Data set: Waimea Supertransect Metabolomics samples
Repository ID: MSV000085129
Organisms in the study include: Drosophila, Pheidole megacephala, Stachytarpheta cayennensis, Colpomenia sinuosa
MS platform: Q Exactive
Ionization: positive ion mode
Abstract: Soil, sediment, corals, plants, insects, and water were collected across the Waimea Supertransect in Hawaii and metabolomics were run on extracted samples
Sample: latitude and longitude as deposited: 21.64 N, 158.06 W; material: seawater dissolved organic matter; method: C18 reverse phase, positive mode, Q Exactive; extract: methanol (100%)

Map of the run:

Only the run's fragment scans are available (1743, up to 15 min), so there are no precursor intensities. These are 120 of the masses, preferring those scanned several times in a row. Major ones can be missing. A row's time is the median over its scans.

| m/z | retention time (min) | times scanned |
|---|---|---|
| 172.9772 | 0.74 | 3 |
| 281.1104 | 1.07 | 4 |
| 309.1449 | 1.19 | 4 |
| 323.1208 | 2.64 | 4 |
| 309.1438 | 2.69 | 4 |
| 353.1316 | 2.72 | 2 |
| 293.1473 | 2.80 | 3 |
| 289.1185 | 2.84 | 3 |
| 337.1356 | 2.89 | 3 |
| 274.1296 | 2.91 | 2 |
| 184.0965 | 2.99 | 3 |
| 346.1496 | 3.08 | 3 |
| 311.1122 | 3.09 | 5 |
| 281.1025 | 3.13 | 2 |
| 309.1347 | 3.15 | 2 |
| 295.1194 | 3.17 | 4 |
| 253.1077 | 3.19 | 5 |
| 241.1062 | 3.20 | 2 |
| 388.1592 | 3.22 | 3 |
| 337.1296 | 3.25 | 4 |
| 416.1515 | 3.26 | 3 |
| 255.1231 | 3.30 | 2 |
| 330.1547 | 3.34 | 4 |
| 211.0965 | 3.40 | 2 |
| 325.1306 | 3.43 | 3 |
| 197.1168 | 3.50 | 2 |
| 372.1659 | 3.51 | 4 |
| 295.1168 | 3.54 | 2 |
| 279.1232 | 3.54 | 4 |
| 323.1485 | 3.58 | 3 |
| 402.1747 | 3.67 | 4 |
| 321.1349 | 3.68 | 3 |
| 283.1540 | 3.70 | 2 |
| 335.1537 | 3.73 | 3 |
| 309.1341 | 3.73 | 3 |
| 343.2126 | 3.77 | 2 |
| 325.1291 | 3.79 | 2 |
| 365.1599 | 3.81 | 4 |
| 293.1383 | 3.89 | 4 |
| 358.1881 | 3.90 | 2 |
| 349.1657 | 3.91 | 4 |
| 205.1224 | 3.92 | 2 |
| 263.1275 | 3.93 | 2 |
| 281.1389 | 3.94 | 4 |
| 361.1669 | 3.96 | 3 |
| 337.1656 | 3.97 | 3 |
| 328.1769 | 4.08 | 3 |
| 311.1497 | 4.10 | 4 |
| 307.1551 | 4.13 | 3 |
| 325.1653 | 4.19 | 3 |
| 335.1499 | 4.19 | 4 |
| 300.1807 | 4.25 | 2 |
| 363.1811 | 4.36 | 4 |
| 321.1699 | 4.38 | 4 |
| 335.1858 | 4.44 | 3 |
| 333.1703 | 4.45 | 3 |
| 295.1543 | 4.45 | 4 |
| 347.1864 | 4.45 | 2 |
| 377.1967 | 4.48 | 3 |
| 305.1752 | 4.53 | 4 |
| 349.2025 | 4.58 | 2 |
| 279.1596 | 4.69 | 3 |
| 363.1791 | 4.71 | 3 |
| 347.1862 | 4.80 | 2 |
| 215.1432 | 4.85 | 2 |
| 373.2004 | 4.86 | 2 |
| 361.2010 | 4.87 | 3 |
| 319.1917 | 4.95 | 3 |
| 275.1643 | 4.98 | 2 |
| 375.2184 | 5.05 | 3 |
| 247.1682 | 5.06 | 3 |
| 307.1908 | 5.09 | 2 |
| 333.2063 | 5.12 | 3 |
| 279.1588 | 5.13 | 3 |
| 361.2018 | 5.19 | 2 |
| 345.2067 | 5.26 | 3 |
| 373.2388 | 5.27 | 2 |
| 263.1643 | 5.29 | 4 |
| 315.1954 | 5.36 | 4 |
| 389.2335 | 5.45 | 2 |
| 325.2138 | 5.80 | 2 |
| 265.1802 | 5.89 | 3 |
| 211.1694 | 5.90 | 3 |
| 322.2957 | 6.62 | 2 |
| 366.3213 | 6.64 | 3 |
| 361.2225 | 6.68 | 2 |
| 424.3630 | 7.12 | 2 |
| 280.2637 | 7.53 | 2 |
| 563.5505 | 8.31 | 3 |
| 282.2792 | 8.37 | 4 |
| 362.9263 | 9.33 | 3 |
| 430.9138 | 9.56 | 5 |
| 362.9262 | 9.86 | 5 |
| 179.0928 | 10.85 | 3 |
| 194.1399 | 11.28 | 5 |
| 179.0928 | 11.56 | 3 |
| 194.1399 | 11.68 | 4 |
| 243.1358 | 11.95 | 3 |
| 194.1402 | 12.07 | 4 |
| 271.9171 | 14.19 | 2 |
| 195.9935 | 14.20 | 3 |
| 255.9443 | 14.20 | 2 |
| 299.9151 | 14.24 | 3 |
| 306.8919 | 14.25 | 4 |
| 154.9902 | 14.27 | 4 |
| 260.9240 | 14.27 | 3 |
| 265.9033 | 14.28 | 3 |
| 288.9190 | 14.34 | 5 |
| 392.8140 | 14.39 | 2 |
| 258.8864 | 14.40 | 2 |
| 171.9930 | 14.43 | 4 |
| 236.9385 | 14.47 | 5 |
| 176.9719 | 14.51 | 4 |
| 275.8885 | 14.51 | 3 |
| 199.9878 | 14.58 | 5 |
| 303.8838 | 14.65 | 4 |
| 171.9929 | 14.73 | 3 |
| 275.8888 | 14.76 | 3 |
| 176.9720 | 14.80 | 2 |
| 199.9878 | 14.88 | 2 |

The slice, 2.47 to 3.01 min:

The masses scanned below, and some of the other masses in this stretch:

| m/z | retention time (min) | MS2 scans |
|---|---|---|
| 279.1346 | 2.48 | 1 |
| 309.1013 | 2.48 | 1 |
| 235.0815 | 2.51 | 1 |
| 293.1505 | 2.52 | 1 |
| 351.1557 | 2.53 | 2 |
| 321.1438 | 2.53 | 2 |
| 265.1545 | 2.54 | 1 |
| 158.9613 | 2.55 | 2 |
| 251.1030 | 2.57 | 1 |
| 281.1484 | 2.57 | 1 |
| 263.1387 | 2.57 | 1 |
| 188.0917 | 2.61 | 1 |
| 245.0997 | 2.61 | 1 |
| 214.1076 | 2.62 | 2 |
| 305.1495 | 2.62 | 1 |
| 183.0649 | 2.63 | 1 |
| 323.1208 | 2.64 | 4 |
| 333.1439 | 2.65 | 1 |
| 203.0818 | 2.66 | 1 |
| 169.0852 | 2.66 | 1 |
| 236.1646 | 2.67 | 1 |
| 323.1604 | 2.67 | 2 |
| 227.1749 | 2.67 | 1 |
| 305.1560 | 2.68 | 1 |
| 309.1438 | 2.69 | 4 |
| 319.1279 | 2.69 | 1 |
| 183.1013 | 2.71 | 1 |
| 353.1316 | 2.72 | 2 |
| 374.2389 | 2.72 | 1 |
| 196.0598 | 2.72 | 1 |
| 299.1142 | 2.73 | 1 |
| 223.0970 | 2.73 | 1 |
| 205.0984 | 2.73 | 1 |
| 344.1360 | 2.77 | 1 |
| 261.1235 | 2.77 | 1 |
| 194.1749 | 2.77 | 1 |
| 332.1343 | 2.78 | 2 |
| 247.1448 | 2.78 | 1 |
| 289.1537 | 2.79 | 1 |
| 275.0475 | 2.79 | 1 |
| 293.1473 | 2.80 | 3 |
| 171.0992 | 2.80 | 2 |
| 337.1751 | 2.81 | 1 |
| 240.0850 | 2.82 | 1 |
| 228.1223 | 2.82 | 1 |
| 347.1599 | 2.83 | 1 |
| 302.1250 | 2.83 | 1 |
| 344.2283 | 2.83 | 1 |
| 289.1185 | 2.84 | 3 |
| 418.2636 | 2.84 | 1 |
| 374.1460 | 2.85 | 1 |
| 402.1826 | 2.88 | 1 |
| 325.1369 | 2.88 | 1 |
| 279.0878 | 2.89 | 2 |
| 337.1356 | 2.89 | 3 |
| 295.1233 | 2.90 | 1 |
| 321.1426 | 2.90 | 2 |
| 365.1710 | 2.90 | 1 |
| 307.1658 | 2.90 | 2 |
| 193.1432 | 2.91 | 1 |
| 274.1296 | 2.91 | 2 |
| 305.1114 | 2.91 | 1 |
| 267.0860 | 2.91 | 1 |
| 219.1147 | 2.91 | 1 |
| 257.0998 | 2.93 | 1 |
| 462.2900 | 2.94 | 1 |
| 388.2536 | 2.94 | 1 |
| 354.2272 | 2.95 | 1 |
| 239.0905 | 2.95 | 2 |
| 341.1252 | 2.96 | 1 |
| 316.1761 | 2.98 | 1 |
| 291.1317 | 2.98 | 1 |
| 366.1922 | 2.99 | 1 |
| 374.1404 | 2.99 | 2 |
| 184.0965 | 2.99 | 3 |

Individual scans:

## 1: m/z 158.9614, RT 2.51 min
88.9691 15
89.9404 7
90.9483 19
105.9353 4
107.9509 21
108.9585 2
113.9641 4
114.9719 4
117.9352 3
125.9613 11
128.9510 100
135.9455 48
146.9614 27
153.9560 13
Reads as salt cluster ion. (p = 0.80)

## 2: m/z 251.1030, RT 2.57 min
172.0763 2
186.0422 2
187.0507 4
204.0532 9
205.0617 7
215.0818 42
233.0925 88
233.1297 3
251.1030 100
Ion C12H15N2O4+, likely [M+H]+ of C12H14N2O4; structure open. (p = 0.77).
Peaks:
187.0507 = C10H7N2O2+
204.0532 = C10H8N2O3+•
205.0617 = C10H9N2O3+ (loss of C2H6O)
215.0818 = C12H11N2O2+ (loss of 2 H2O)
233.0925 = C12H13N2O3+ (loss of H2O)
251.1030 = precursor

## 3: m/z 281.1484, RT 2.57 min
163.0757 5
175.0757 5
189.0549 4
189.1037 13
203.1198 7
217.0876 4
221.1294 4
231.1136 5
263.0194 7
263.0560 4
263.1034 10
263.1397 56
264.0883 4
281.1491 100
Ion formula C14H21N2O4+; adduct and structure open. A better scan would help confirm this. (p = 0.90).
Peaks:
163.0757 = C10H11O2+ (loss of C4H10N2O2)
175.0757 = C11H11O2+ (loss of C3H10N2O2)
189.0549 = C11H9O3+
189.1037 = C11H13N2O+ (loss of C3H8O3)
203.1198 = C12H15N2O+ (loss of C2H6O3)
217.0876 = C13H13O3+
221.1294 = C12H17N2O2+ (loss of C2H4O2)
231.1136 = C13H15N2O2+
263.1397 = C14H19N2O3+ (loss of H2O)
281.1491 = precursor

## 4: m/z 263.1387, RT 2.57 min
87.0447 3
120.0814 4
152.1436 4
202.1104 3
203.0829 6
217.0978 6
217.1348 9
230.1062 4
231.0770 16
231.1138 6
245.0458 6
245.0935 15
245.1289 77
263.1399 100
Ion formula C14H19N2O3+; adduct and structure open. (p = 1.00).
Peaks:
120.0814 = C8H10N+ (loss of C6H9NO3)
203.0829 = C11H11N2O2+ (loss of C3H8O)
217.0978 = C12H13N2O2+ (loss of C2H6O)
217.1348 = C13H17N2O+ (loss of CH2O2)
231.1138 = C13H15N2O2+ (loss of CH4O)
245.1289 = C14H17N2O2+ (loss of H2O)
263.1399 = precursor

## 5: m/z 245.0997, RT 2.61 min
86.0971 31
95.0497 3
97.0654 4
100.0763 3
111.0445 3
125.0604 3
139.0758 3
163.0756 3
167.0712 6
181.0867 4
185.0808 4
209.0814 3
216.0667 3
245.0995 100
By mass alone: 86.0971 C5H12N+. No confident formula. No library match.

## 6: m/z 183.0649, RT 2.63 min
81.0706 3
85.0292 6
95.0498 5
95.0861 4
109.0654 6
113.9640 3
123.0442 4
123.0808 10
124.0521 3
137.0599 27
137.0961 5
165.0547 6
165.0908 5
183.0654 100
Ion formula C9H11O4+; adduct and structure open. (p = 1.00).
Peaks:
81.0706 = C6H9+ (loss of C3H2O4)
85.0292 = C4H5O2+ (loss of C5H6O2)
95.0498 = C6H7O+ (loss of C3H4O3)
95.0861 = C7H11+ (loss of C2O4)
109.0654 = C7H9O+ (loss of C2H2O3)
123.0442 = C7H7O2+ (loss of C2H4O2)
124.0521 = C7H8O2+•
137.0599 = C8H9O2+ (loss of CH2O2)
165.0547 = C9H9O3+ (loss of H2O)
183.0654 = precursor

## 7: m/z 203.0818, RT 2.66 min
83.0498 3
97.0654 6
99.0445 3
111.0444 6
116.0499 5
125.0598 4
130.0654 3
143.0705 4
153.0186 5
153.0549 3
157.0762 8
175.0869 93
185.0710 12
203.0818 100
Ion formula C11H11N2O2+; adduct and structure open. (p = 1.00).
Peaks:
111.0444 = C6H7O2+ (loss of C5H4N2)
116.0499 = C8H6N+ (loss of C3H5NO2)
125.0598 = C7H9O2+ (loss of C4H2N2)
157.0762 = C10H9N2+ (loss of CH2O2)
175.0869 = C10H11N2O+ (loss of CO)
185.0710 = C11H9N2O+ (loss of H2O)
203.0818 = precursor

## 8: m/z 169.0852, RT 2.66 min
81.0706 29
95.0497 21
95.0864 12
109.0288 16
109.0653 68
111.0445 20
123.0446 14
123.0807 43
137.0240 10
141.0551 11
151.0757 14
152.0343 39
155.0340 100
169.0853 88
Ion formula probably C9H13O3+. (p = 0.84).
Peaks:
81.0706 = C6H9+ (loss of C3H4O3)
95.0497 = C6H7O+ (loss of C3H6O2)
95.0864 = C7H11+ (loss of C2H2O3)
109.0288 = C6H5O2+ (loss of C3H8O)
109.0653 = C7H9O+ (loss of C2H4O2)
111.0445 = C6H7O2+ (loss of C3H6O)
123.0446 = C7H7O2+ (loss of C2H6O)
123.0807 = C8H11O+ (loss of CH2O2)
141.0551 = C7H9O3+ (loss of C2H4)
151.0757 = C9H11O2+ (loss of H2O)
169.0853 = precursor

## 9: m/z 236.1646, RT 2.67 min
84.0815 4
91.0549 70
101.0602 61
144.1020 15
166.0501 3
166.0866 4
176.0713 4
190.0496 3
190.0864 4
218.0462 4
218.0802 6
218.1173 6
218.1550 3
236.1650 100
Ion formula C14H22NO2+; adduct and structure open. (p = 0.99).
Peaks:
84.0815 = C5H10N+ (loss of C9H12O2)
91.0549 = C7H7+ (loss of C7H15NO2)
101.0602 = C5H9O2+ (loss of C9H13N)
144.1020 = C7H14NO2+ (loss of C7H8)
166.0866 = C9H12NO2+ (loss of C5H10)
218.1550 = C14H20NO+ (loss of H2O)
236.1650 = precursor
Candidates, with the chance of each:
benzyl-(4-methoxy-4-oxobutyl)-dimethylazanium, COC(=O)CCC[N+](C)(C)Cc1ccccc1 as [M]+ 0.24
5-(1-phenylpropan-2-ylamino)pentanoic acid, CC(Cc1ccccc1)NCCCCC(=O)O as [M+H]+ 0.05
something else 0.71

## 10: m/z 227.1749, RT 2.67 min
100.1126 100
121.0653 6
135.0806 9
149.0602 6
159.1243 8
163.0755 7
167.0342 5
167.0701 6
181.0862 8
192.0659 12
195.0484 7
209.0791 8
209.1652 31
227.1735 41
Ion C12H23N2O2+, likely [M+H]+ of C12H22N2O2; structure open. (p = 0.76).
Peaks:
100.1126 = C6H14N+ (loss of C6H9NO2)
121.0653 = C8H9O+
135.0806 = C9H11O+
209.1652 = C12H21N2O+ (loss of H2O)

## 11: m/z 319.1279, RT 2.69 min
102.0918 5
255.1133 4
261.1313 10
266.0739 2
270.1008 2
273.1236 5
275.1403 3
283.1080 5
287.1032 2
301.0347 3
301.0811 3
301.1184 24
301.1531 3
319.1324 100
Losses from the precursor: H2O to 301.1184, 2 H2O to 283.1080, CH2O2 to 273.1236, CH2O2 + H2O to 255.1133. No confident formula. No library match.

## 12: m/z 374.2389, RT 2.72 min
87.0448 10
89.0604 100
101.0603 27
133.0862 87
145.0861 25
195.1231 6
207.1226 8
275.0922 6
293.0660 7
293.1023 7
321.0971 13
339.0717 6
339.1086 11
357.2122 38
Ion C15H36NO9+, likely [M+NH4]+ of C15H32O9; structure open. (p = 0.99). Likely class: Glycerolipids.
Peaks:
87.0448 = C4H7O2+
89.0604 = C4H9O2+
101.0603 = C5H9O2+
133.0862 = C6H13O3+
145.0861 = C7H13O3+
195.1231 = C8H19O5+ (loss of C7H17NO4)
357.2122 = C15H33O9+ (loss of NH3)

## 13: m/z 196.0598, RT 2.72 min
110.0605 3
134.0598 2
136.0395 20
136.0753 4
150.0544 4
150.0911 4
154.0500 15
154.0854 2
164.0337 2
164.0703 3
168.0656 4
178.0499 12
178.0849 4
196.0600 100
Ion C9H10NO4+, likely [M+H]+ of C9H9NO4; structure open. (p = 0.95).
Peaks:
110.0605 = C6H8NO+ (loss of C3H2O3)
134.0598 = C8H8NO+ (loss of CH2O3)
136.0395 = C7H6NO2+ (loss of C2H4O2)
154.0500 = C7H8NO3+ (loss of C2H2O)
168.0656 = C8H10NO3+ (loss of CO)
178.0499 = C9H8NO3+ (loss of H2O)
196.0600 = precursor

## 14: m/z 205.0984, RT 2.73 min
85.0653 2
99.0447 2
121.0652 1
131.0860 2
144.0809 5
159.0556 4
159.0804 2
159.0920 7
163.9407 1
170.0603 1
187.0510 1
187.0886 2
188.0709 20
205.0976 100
Ion formula C11H13N2O2+; adduct and structure open. (p = 1.00).
Peaks:
85.0653 = C5H9O+ (loss of C6H4N2O)
99.0447 = C5H7O2+ (loss of C6H6N2)
121.0652 = C8H9O+ (loss of C3H4N2O)
131.0860 = C10H11+ (loss of CH2N2O2)
144.0809 = C10H10N+ (loss of CH3NO2)
159.0556 = C9H7N2O+ (loss of C2H6O)
159.0920 = C10H11N2+ (loss of CH2O2)
170.0603 = C11H8NO+ (loss of H2O + NH3)
187.0886 = C11H11N2O+ (loss of H2O)
188.0709 = C11H10NO2+ (loss of NH3)
205.0976 = precursor

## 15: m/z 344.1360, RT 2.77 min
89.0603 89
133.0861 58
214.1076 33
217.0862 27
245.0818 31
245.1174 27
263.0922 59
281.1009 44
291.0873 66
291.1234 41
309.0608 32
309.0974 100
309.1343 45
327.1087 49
Ion formula C15H22NO8+; adduct and structure open. (p = 1.00).
Peaks:
89.0603 = C4H9O2+
133.0861 = C6H13O3+
214.1076 = C10H16NO4+ (loss of C5H6O4)
217.0862 = C13H13O3+
245.0818 = C14H13O4+
263.0922 = C14H15O5+
291.0873 = C15H15O6+ (loss of 2 H2O + NH3)
309.0974 = C15H17O7+ (loss of H2O + NH3)
327.1087 = C15H19O8+ (loss of NH3)

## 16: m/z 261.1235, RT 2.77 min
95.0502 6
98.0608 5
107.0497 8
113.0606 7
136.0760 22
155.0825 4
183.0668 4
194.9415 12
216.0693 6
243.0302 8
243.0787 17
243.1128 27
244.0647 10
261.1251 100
Ion C14H17N2O3+, likely [M+H]+ of C14H16N2O3; structure open. (p = 0.94).
Peaks:
95.0502 = C6H7O+ (loss of C8H10N2O2)
98.0608 = C5H8NO+ (loss of C9H9NO2)
107.0497 = C7H7O+ (loss of C7H10N2O2)
113.0606 = C6H9O2+ (loss of C8H8N2O)
136.0760 = C8H10NO+ (loss of C6H7NO2)
155.0825 = C7H11N2O2+ (loss of C7H6O)
243.1128 = C14H15N2O2+ (loss of H2O)
261.1251 = precursor
Candidates for C14H16N2O3 [M+H]+, with the chance of each:
cyclo(tyrosyl-prolyl), O=C1NC(Cc2ccc(O)cc2)C(=O)N2CCCC12 0.19
4-(2-oxo-3-prop-1-en-2-ylbenzimidazol-1-yl)butanoic acid, C=C(C)n1c(=O)n(CCCC(=O)O)c2ccccc21 0.05
something else 0.76

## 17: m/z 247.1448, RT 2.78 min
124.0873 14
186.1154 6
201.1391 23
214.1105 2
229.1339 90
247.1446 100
Ion formula C14H19N2O2+; adduct and structure open. (p = 1.00).
Peaks:
201.1391 = C13H17N2+ (loss of CH2O2)
229.1339 = C14H17N2O+ (loss of H2O)
247.1446 = precursor

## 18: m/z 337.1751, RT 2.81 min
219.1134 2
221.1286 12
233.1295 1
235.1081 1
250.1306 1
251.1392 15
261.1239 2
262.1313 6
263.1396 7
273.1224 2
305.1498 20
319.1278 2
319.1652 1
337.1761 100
Ion formula C17H25N2O5+; adduct and structure open. (p = 0.96).
Peaks:
219.1134 = C12H15N2O2+ (loss of C5H10O3)
221.1286 = C12H17N2O2+ (loss of C5H8O3)
233.1295 = C13H17N2O2+ (loss of C4H8O3)
235.1081 = C12H15N2O3+ (loss of C5H10O2)
251.1392 = C13H19N2O3+ (loss of C4H6O2)
261.1239 = C14H17N2O3+ (loss of C3H8O2)
262.1313 = C14H18N2O3+•
263.1396 = C14H19N2O3+ (loss of C3H6O2)
305.1498 = C16H21N2O4+ (loss of CH4O)
319.1652 = C17H23N2O4+ (loss of H2O)
337.1761 = precursor

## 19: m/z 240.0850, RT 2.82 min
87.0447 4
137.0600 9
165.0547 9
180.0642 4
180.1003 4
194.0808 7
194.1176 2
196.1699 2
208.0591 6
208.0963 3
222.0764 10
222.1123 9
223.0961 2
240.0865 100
Ion formula probably C11H14NO5+. A better scan would help confirm this. (p = 0.61).
Peaks:
87.0447 = C4H7O2+ (loss of C7H7NO3)
137.0600 = C8H9O2+ (loss of C3H5NO3)
165.0547 = C9H9O3+ (loss of C2H5NO2)
194.0808 = C10H12NO3+ (loss of CH2O2)
222.0764 = C11H12NO4+ (loss of H2O)
240.0865 = precursor

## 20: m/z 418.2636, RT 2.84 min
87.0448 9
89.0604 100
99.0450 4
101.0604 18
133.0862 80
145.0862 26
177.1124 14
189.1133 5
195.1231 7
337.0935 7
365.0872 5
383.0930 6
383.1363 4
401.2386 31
Ion C17H40NO10+, likely [M+NH4]+ of C17H36O10; structure open. (p = 0.98).
Peaks:
87.0448 = C4H7O2+
89.0604 = C4H9O2+
101.0604 = C5H9O2+
133.0862 = C6H13O3+
145.0862 = C7H13O3+
177.1124 = C8H17O4+
189.1133 = C9H17O4+
195.1231 = C8H19O5+
401.2386 = C17H37O10+ (loss of NH3)

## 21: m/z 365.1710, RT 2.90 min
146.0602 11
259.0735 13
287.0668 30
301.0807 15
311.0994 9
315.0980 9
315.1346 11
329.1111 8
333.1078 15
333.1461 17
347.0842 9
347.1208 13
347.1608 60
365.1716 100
Ion formula probably C18H25N2O6+.

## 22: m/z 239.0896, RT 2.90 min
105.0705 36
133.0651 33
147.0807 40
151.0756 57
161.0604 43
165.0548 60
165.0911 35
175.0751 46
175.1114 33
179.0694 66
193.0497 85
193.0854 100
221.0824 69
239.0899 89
Ion formula probably C10H16NaO5+. A better scan would help confirm this. (p = 0.76).
Peaks:
105.0705 = C8H9+
133.0651 = C9H9O+
147.0807 = C10H11O+
151.0756 = C9H11O2+
161.0604 = C10H9O2+
165.0548 = C9H9O3+
165.0911 = C10H13O2+
179.0694 = C8H12NaO3+ (loss of C2H4O2)
193.0854 = C9H14NaO3+ (loss of CH2O2)
239.0899 = precursor

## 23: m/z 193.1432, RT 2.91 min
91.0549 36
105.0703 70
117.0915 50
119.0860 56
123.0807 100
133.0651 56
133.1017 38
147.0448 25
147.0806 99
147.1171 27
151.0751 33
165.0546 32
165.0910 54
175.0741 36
Ion C9H21O4+, likely [M+H]+ of C9H20O4; structure open.

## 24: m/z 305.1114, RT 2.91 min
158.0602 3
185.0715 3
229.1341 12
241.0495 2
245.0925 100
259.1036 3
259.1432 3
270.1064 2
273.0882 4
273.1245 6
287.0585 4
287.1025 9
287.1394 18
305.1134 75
Ion formula probably C15H17N2O5+. (p = 0.55).
Peaks:
245.0925 = C13H13N2O3+ (loss of C2H4O2)
287.1025 = C15H15N2O4+ (loss of H2O)
305.1134 = precursor

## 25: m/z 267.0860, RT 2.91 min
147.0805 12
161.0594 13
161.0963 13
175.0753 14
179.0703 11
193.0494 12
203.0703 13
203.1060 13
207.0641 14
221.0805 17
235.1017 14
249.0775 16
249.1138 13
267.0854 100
Ion formula C13H15O6+; adduct and structure open. (p = 0.97).
Peaks:
147.0805 = C10H11O+ (loss of C3H4O5)
161.0594 = C10H9O2+ (loss of C3H6O4)
161.0963 = C11H13O+ (loss of C2H2O5)
175.0753 = C11H11O2+ (loss of C2H4O4)
179.0703 = C10H11O3+ (loss of C3H4O3)
193.0494 = C10H9O4+ (loss of C3H6O2)
203.0703 = C12H11O3+ (loss of CH2O2 + H2O)
221.0805 = C12H13O4+ (loss of CH2O2)
249.0775 = C13H13O5+ (loss of H2O)
267.0854 = precursor

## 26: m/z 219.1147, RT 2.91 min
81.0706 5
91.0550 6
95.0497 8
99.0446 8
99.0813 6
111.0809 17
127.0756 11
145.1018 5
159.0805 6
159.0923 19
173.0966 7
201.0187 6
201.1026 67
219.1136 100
By mass alone: 159.0923 C10H11N2+, 145.1018 C11H13+, 99.0813 C6H11O+, 91.0550 C7H7+, 81.0706 C6H9+. No confident formula. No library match.

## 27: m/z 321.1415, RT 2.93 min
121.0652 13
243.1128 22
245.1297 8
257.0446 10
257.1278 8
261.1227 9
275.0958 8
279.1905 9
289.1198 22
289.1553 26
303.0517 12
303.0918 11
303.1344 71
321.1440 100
Losses from the precursor: C2H4O2 to 261.1227, CH2O2 + H2O to 257.1278. No confident formula. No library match.

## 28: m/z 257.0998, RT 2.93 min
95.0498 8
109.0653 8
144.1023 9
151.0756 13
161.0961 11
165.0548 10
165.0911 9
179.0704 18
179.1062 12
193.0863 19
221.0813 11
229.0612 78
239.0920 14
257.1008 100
Ion formula probably C10H18NaO6+. This ion alone may not settle the call.

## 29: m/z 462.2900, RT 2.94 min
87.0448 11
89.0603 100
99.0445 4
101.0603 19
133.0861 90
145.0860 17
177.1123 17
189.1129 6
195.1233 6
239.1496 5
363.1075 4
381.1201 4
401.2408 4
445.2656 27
Ion C19H44NO11+, likely [M+NH4]+ of C19H40O11; structure open. (p = 0.99).
Peaks:
87.0448 = C4H7O2+
89.0603 = C4H9O2+
99.0445 = C5H7O2+
101.0603 = C5H9O2+
133.0861 = C6H13O3+
145.0860 = C7H13O3+
177.1123 = C8H17O4+
189.1129 = C9H17O4+
195.1233 = C8H19O5+
239.1496 = C10H23O6+
445.2656 = C19H41O11+ (loss of NH3)

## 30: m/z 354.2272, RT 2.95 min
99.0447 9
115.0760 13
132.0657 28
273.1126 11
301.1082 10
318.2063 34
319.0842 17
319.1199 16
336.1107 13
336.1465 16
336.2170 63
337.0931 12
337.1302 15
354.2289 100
Ion formula C19H32NO5+; adduct and structure open. (p = 0.92).
Peaks:
99.0447 = C5H7O2+
115.0760 = C6H11O2+
132.0657 = C5H10NO3+
318.2063 = C19H28NO3+ (loss of 2 H2O)
336.2170 = C19H30NO4+ (loss of H2O)
354.2289 = precursor

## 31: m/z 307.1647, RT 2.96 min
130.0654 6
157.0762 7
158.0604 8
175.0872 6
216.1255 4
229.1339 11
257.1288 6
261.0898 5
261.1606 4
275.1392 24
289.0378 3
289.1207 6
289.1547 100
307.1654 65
Ion C16H23N2O4+, likely [M+H]+ of C16H22N2O4; structure open. (p = 0.89).
Peaks:
130.0654 = C9H8N+ (loss of C7H15NO4)
157.0762 = C10H9N2+ (loss of C6H14O4)
158.0604 = C10H8NO+ (loss of C6H15NO3)
175.0872 = C10H11N2O+ (loss of C6H12O3)
229.1339 = C14H17N2O+ (loss of C2H6O3)
257.1288 = C15H17N2O2+
275.1392 = C15H19N2O3+ (loss of CH4O)
289.1547 = C16H21N2O3+ (loss of H2O)
307.1654 = precursor

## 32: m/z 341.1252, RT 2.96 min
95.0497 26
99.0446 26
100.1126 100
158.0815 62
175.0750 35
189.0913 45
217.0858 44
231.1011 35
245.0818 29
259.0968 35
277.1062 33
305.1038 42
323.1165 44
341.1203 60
Ion formula probably C16H21O8+. A better scan would help confirm this. (p = 0.71).
Peaks:
95.0497 = C6H7O+
99.0446 = C5H7O2+
175.0750 = C11H11O2+ (loss of C5H10O6)
189.0913 = C12H13O2+ (loss of C4H8O6)
217.0858 = C13H13O3+ (loss of C3H8O5)
231.1011 = C14H15O3+ (loss of C2H6O5)
245.0818 = C14H13O4+
259.0968 = C15H15O4+
305.1038 = C16H17O6+ (loss of 2 H2O)

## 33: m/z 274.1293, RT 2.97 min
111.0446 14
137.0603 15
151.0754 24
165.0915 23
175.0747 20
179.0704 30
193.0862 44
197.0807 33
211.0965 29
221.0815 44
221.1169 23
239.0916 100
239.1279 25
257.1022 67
Ion C12H20NO6+, likely [M+NH4]+ of C12H16O6; structure open. (p = 0.97).
Peaks:
111.0446 = C6H7O2+ (loss of C6H13NO4)
137.0603 = C8H9O2+ (loss of C4H11NO4)
151.0754 = C9H11O2+ (loss of C3H9NO4)
165.0915 = C10H13O2+ (loss of C2H7NO4)
179.0704 = C10H11O3+
193.0862 = C11H13O3+
197.0807 = C10H13O4+ (loss of C2H7NO2)
211.0965 = C11H15O4+ (loss of CH5NO2)
221.0815 = C12H13O4+ (loss of 2 H2O + NH3)
239.0916 = C12H15O5+ (loss of H2O + NH3)
257.1022 = C12H17O6+ (loss of NH3)

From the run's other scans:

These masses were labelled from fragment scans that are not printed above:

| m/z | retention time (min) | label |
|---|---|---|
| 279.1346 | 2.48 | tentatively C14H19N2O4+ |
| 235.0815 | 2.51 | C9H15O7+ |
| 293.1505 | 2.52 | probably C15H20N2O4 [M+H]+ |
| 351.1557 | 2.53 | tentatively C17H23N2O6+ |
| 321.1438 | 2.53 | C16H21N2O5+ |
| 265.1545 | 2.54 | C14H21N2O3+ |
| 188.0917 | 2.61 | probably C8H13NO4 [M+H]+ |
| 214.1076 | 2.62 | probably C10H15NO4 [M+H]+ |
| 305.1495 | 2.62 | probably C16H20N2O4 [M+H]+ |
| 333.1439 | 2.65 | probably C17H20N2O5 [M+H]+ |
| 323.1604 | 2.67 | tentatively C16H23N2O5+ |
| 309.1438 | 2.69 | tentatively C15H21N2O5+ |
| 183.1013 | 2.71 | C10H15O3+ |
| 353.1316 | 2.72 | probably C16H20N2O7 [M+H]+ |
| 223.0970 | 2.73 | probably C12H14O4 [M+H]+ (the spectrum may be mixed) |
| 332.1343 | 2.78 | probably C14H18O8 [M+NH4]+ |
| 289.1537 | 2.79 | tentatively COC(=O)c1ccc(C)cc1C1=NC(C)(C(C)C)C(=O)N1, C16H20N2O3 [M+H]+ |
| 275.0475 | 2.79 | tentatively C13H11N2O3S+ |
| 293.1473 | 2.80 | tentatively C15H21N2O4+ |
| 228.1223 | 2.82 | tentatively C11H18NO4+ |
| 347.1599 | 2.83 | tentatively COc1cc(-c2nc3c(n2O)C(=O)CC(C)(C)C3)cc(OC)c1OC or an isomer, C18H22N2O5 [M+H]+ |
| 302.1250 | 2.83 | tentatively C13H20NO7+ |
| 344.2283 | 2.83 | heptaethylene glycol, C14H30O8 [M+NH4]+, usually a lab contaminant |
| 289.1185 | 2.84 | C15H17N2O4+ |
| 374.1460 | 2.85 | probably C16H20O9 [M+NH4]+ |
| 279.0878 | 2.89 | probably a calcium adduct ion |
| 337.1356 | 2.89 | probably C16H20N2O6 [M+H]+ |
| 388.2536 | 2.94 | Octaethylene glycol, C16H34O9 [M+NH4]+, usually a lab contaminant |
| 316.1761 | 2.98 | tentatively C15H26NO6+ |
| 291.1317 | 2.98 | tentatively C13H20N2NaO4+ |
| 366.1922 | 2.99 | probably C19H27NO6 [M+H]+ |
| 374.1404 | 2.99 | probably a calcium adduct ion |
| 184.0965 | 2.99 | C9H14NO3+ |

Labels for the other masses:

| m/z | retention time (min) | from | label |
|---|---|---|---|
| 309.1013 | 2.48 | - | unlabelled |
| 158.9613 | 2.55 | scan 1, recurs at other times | probably a salt cluster ion (perhaps background, or a peak's tail) |
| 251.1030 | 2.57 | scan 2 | probably C12H14N2O4 [M+H]+ |
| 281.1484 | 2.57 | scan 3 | probably C14H21N2O4+ |
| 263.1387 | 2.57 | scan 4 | C14H19N2O3+ |
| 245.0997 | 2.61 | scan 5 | unlabelled |
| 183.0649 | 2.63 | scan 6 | C9H11O4+ |
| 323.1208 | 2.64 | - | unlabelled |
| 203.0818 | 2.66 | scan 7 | C11H11N2O2+ |
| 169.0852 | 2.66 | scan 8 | tentatively C9H13O3+ |
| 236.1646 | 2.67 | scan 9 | C14H22NO2+ |
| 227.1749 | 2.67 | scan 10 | probably C12H22N2O2 [M+H]+ |
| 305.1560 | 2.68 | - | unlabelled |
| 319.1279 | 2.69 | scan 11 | unlabelled |
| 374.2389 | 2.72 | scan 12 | probably C15H32O9 [M+NH4]+, in a PEG-type series, so probably a contaminant |
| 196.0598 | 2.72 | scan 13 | probably C9H9NO4 [M+H]+ |
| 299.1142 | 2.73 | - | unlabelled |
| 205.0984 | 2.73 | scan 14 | C11H13N2O2+ |
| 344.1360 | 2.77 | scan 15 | C15H22NO8+ |
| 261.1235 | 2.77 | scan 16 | probably C14H16N2O3 [M+H]+ |
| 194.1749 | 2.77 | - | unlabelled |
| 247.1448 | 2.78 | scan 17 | C14H19N2O2+ |
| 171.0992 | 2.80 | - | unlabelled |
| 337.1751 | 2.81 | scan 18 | C17H25N2O5+ |
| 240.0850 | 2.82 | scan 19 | tentatively C11H14NO5+ |
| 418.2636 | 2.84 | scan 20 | probably C17H36O10 [M+NH4]+, in a PEG-type series, so probably a contaminant |
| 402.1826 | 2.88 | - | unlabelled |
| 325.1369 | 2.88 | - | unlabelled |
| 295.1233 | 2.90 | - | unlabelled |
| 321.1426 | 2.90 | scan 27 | unlabelled |
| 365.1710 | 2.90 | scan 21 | tentatively C18H25N2O6+ |
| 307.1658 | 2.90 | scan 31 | probably C16H22N2O4 [M+H]+ |
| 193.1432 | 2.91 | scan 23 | probably C9H20O4 [M+H]+ |
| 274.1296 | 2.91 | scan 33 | probably C12H16O6 [M+NH4]+ |
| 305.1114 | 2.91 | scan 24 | tentatively C15H17N2O5+ |
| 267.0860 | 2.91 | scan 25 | C13H15O6+ |
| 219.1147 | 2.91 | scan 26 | unlabelled |
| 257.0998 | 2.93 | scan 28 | tentatively C10H18NaO6+ |
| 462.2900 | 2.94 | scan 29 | probably C19H40O11 [M+NH4]+, in a PEG-type series, so probably a contaminant |
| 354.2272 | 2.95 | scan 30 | C19H32NO5+ |
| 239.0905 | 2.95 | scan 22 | tentatively C10H16NaO5+ |
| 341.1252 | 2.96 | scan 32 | tentatively C16H21O8+ |